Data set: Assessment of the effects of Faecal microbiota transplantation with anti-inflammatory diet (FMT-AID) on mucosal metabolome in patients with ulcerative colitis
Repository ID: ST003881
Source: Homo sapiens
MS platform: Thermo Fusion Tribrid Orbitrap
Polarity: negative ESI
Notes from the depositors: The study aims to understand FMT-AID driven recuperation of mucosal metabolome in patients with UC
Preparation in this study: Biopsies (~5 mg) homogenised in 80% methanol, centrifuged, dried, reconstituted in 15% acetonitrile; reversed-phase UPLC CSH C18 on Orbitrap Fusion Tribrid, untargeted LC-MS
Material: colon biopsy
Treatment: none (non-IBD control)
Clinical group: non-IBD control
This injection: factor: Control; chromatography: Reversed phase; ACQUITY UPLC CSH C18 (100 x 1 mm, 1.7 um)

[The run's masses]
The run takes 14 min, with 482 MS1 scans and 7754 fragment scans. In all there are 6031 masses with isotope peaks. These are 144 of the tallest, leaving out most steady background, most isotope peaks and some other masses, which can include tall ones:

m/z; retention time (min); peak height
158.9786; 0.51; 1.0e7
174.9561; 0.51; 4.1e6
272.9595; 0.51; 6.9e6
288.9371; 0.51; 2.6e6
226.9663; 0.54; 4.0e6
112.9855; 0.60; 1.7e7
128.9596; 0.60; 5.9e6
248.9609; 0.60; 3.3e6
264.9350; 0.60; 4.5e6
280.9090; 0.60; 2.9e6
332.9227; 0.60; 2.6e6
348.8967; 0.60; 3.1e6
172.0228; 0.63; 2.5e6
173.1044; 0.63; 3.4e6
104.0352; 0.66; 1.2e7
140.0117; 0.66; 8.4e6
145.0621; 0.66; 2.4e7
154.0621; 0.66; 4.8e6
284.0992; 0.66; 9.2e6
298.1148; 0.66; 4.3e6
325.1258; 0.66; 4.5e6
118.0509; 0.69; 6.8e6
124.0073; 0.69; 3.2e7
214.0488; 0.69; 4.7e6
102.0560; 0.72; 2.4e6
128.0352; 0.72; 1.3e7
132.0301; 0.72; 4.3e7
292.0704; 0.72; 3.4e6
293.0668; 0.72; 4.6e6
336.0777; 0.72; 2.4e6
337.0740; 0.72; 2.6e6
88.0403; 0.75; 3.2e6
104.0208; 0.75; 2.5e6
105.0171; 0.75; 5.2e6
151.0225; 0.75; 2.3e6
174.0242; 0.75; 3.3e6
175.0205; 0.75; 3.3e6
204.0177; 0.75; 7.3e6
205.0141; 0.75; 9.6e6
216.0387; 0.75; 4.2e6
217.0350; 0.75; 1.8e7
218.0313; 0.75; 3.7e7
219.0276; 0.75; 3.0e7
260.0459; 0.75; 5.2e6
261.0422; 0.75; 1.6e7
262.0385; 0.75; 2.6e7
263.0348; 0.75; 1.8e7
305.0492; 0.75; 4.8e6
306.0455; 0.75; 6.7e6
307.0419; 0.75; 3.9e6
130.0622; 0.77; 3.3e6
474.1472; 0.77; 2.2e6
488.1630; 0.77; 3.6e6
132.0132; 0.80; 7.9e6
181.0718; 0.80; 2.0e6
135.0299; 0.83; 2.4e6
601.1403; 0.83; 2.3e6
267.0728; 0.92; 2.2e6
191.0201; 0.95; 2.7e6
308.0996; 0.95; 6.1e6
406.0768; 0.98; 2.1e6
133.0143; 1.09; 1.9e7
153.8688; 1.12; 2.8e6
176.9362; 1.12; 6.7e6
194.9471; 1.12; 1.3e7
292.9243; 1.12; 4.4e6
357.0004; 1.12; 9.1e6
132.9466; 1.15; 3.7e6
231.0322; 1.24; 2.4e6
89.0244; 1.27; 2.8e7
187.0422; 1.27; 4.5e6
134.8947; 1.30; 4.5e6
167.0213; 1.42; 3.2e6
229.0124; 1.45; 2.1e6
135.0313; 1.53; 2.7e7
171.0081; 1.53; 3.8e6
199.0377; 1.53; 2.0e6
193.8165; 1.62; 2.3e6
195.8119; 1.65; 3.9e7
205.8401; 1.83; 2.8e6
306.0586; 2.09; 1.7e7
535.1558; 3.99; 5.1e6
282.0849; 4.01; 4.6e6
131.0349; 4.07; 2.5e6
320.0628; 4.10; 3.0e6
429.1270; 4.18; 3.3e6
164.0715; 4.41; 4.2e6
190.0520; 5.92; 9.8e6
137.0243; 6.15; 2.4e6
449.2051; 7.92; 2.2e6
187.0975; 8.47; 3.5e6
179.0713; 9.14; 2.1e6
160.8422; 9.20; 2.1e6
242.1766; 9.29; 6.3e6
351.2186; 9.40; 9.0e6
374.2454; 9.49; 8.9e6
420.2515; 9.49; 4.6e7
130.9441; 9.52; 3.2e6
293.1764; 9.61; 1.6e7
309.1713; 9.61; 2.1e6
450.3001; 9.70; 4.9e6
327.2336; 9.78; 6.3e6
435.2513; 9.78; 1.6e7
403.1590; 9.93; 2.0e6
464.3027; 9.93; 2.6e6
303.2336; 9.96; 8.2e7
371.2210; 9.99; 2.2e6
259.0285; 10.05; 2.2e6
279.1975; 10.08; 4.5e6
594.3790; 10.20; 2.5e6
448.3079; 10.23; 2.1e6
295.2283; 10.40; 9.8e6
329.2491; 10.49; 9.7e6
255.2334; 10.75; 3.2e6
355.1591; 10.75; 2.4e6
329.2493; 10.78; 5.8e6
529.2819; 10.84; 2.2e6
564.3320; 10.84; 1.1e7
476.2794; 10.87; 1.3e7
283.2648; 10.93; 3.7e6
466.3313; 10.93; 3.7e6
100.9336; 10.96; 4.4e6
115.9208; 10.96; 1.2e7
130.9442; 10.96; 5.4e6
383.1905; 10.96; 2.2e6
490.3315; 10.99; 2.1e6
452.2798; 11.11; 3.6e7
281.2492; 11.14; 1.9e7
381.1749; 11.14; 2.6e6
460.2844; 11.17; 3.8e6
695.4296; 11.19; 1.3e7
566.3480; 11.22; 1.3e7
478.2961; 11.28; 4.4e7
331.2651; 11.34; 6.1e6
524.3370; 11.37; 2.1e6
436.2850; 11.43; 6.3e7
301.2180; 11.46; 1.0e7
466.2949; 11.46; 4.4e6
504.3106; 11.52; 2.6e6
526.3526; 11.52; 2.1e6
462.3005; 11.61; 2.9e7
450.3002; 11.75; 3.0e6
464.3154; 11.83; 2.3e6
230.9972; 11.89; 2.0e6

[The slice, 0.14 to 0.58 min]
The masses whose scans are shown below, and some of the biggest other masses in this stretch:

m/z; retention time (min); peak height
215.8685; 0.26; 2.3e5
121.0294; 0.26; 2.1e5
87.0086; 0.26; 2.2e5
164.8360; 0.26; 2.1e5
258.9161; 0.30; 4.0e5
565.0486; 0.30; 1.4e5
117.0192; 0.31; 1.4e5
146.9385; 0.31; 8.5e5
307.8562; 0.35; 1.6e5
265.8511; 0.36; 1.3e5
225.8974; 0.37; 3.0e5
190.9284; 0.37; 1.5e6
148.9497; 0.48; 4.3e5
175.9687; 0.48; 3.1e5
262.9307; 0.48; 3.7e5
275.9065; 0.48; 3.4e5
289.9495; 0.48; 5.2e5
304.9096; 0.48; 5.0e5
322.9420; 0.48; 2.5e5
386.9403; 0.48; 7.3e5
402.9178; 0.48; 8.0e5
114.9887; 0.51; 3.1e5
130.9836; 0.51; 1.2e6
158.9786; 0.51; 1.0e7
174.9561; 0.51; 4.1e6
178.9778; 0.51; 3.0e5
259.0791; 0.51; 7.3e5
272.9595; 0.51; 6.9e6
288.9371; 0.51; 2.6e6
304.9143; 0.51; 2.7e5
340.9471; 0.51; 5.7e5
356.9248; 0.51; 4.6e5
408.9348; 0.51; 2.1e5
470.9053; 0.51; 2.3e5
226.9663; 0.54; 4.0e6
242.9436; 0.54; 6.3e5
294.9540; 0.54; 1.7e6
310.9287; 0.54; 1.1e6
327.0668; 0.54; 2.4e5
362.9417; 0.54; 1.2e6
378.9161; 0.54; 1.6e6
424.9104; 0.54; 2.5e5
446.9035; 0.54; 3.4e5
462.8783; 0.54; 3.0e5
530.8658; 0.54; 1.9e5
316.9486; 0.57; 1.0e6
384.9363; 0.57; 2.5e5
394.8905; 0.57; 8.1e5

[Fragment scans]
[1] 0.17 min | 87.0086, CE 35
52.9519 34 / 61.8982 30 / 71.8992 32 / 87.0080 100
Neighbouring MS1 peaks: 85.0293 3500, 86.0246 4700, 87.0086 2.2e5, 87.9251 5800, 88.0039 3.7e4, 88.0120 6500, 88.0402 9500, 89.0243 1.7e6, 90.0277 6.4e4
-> Ion formula probably C3H3O3-.

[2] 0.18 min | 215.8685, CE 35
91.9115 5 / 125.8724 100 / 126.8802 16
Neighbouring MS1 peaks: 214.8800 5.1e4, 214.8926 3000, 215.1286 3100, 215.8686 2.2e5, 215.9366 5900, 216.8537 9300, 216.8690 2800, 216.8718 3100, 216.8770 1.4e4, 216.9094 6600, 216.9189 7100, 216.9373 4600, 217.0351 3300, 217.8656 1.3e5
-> Reads as inorganic or metal-containing ion. Confidence 0.80.

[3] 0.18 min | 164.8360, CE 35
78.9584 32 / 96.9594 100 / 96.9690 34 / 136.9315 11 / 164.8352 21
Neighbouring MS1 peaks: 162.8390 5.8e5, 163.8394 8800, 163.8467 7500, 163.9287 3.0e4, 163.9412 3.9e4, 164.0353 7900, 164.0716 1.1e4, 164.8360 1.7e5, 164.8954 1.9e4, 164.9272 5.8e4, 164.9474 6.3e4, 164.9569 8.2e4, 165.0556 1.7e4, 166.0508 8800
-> Reads as inorganic or metal-containing ion. Confidence 0.80. The spectrum may be mixed.

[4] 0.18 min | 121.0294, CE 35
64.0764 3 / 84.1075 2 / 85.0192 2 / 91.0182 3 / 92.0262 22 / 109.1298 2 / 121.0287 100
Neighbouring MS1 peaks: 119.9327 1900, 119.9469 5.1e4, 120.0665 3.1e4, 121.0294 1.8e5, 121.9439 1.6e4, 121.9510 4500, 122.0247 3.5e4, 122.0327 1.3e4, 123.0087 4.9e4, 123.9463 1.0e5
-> Tentatively 4-hydroxybenzaldehyde, O=Cc1ccc(O)cc1 (C7H6O2, [M-H]-). Confidence 0.61. Likely class: Organooxygen compounds.
Peak assignments:
121.0287 C7H5O2- precursor
92.0262 C6H4O-•
Ranked candidates for C7H6O2 [M-H]-:
0.61 4-hydroxybenzaldehyde, O=Cc1ccc(O)cc1
0.06 2-Hydroxybenzaldehyde, O=Cc1ccccc1O
0.04 3-Hydroxybenzaldehyde, O=Cc1cccc(O)c1
0.29 none of these

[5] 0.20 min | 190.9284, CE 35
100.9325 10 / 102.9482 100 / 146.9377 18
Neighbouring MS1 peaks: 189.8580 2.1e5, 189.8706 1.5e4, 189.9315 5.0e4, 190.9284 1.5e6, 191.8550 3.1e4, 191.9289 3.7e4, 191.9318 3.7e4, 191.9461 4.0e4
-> Reads as inorganic or metal-containing ion. Confidence 0.80.

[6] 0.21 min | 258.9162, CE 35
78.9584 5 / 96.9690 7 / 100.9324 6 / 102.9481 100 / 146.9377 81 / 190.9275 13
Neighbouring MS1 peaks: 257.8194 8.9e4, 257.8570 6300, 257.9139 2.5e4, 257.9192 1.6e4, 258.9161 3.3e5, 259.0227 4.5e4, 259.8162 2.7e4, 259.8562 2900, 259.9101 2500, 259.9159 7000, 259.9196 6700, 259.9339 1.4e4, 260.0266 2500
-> Reads as inorganic or metal-containing ion. Confidence 0.80.

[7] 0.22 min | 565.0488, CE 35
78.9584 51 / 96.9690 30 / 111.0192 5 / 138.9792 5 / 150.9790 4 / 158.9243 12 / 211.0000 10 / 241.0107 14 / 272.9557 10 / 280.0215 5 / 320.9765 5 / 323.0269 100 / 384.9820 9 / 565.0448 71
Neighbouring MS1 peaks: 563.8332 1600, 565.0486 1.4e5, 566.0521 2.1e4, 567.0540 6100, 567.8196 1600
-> Ion C15H23N2O17P2-, likely [M-H]- of C15H24N2O17P2; structure open. Confidence 1.00.
Peak assignments:
565.0448 C15H23N2O17P2- precursor
384.9820 C9H11N2O11P2- loss of C6H12O6
323.0269 C9H12N2O9P-
320.9765 C6H11O11P2-
280.0215 C8H11NO8P-
241.0107 C6H10O8P-
211.0000 C5H8O7P-
150.9790 C3H4O5P-
138.9792 C2H4O5P-
111.0192 C4H3N2O2-
96.9690 H2O4P-
78.9584 O3P-

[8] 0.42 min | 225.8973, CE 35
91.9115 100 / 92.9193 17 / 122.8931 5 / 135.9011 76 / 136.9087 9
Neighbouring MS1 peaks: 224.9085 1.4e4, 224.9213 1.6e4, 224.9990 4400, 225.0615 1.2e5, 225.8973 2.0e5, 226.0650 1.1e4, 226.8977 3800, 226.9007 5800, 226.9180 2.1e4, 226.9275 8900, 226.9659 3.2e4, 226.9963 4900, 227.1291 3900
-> Reads as inorganic or metal-containing ion. Confidence 0.80.

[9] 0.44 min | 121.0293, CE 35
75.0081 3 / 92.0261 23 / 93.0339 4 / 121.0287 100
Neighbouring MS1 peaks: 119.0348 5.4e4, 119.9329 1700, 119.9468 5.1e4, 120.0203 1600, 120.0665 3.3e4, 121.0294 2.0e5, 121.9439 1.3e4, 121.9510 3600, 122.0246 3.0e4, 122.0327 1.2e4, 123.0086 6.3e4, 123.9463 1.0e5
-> [M-H]- of C7H6O2; a weak lead is 4-hydroxybenzaldehyde, O=Cc1ccc(O)cc1 or something close to it. Confidence 0.64.
Peak assignments:
121.0287 C7H5O2- precursor
93.0339 C6H5O- loss of CO
92.0261 C6H4O-•
Ranked candidates for C7H6O2 [M-H]-:
0.32 4-hydroxybenzaldehyde, O=Cc1ccc(O)cc1
0.18 3-Hydroxybenzaldehyde, O=Cc1cccc(O)c1
0.04 3-(hydroxymethylidene)cyclopenta-1,4-diene-1-carbaldehyde, O=CC1=CC(=CO)C=C1
0.46 none of these

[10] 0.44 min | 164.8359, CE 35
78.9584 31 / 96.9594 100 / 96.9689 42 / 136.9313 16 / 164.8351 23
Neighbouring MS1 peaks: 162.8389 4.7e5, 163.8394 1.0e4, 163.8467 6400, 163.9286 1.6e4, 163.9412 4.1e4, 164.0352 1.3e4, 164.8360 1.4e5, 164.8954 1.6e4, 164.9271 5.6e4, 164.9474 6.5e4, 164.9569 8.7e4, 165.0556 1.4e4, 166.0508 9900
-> Reads as inorganic or metal-containing ion. Confidence 0.80. The spectrum may be mixed.

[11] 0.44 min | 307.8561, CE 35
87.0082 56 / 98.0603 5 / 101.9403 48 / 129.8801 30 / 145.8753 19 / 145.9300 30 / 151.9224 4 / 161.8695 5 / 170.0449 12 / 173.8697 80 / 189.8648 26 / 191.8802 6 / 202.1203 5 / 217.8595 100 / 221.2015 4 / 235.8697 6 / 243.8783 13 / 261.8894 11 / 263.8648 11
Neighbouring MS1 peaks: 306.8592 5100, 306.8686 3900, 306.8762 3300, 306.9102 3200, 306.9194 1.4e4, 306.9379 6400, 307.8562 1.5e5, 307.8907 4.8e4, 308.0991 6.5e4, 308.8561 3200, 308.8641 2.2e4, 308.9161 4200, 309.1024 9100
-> Reads as inorganic or metal-containing ion. Confidence 0.80.

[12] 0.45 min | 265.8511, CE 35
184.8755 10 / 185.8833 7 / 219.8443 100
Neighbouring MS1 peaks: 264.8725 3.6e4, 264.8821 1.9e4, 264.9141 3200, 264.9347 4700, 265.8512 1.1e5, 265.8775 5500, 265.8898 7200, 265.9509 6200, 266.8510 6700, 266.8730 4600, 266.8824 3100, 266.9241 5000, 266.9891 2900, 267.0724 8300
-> Reads as inorganic or metal-containing ion. Confidence 0.80.

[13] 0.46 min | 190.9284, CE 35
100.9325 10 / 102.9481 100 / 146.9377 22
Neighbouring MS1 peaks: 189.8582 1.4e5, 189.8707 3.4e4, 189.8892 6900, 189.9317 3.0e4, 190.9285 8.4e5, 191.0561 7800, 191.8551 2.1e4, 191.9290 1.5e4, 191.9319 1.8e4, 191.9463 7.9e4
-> Reads as inorganic or metal-containing ion. Confidence 0.80.

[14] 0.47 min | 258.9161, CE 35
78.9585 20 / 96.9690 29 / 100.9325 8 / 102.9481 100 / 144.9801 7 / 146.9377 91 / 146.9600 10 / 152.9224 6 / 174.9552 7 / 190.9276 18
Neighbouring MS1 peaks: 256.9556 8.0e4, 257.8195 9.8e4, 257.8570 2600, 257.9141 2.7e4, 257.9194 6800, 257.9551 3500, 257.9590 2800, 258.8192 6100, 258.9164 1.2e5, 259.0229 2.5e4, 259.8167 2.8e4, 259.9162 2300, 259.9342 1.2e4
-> Reads as inorganic or metal-containing ion. Confidence 0.80.

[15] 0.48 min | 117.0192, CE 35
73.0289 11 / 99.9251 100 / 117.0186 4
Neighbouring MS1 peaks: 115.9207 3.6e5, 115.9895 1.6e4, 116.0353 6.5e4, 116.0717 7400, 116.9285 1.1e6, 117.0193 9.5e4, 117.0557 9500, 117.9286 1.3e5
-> Ion C4H5O4-, likely [M-H]- of C4H6O4; structure open. The spectrum may be mixed.

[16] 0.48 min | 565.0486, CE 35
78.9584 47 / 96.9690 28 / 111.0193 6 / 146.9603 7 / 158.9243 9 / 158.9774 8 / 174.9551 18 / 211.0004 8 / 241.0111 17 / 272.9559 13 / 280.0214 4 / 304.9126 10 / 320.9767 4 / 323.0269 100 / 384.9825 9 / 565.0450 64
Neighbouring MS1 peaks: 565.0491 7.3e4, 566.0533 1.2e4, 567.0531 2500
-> Ion C15H23N2O17P2-, likely [M-H]- of C15H24N2O17P2; structure open. Confidence 0.97. Likely class: Pyrimidine nucleotides.
Peak assignments:
565.0450 C15H23N2O17P2- precursor
384.9825 C9H11N2O11P2- loss of C6H12O6
323.0269 C9H12N2O9P-
320.9767 C6H11O11P2-
280.0214 C8H11NO8P-
241.0111 C6H10O8P-
211.0004 C5H8O7P-
174.9551 CH5O6P2-
146.9603 C2N2O4P-
111.0193 C4H3N2O2-
96.9690 H2O4P-
78.9584 O3P-

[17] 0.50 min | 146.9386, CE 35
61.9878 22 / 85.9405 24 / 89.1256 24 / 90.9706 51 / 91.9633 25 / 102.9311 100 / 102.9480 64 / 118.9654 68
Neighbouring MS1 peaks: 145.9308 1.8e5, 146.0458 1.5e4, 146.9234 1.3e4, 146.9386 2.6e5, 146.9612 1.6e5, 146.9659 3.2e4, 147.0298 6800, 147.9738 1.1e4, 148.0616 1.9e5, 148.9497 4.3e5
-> Reads as inorganic or metal-containing ion. Confidence 0.80.

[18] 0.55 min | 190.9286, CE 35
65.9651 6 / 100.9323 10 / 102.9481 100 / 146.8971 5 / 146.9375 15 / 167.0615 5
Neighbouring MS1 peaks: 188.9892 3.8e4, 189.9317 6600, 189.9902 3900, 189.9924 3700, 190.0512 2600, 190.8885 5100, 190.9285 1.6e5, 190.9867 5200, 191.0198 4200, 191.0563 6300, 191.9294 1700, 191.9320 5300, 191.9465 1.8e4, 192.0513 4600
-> Reads as inorganic or metal-containing ion. Confidence 0.80.

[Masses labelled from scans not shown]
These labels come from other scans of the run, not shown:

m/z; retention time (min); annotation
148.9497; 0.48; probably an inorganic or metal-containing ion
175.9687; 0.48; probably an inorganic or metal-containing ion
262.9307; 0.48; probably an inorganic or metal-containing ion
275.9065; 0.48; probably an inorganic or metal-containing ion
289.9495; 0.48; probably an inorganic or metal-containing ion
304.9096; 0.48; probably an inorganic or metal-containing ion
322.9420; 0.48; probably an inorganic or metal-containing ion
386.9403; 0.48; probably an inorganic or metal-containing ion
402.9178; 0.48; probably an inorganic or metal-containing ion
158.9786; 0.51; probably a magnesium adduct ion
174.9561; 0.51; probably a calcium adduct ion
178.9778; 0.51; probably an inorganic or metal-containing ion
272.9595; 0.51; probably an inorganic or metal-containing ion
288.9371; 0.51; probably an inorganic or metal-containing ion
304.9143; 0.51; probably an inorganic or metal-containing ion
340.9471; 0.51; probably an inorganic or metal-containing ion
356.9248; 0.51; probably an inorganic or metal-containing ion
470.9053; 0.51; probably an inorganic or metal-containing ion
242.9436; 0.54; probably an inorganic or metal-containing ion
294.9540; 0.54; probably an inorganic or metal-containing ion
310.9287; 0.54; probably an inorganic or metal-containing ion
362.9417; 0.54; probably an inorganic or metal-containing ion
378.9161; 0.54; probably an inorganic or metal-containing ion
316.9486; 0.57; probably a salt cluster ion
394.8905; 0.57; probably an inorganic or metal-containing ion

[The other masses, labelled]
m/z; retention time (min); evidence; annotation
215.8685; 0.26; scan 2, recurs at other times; probably an inorganic or metal-containing ion (perhaps background, or a peak's tail)
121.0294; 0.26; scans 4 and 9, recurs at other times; tentatively 4-hydroxybenzaldehyde, C7H6O2 [M-H]- (perhaps background, or a peak's tail)
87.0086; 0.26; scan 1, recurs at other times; tentatively C3H3O3- (perhaps background, or a peak's tail)
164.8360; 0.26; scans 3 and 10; probably an inorganic or metal-containing ion
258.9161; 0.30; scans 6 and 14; probably an inorganic or metal-containing ion
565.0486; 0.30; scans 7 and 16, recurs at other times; probably C15H24N2O17P2 [M-H]- (perhaps background, or a peak's tail)
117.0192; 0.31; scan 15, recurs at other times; probably C4H6O4 [M-H]- (the spectrum may be mixed) (perhaps background, or a peak's tail)
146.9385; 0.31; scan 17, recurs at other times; probably an inorganic or metal-containing ion (perhaps background, or a peak's tail)
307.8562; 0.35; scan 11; probably an inorganic or metal-containing ion
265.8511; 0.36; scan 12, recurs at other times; probably an inorganic or metal-containing ion (perhaps background, or a peak's tail)
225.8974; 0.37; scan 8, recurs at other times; probably an inorganic or metal-containing ion (perhaps background, or a peak's tail)
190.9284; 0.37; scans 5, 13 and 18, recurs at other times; probably an inorganic or metal-containing ion (perhaps background, or a peak's tail)
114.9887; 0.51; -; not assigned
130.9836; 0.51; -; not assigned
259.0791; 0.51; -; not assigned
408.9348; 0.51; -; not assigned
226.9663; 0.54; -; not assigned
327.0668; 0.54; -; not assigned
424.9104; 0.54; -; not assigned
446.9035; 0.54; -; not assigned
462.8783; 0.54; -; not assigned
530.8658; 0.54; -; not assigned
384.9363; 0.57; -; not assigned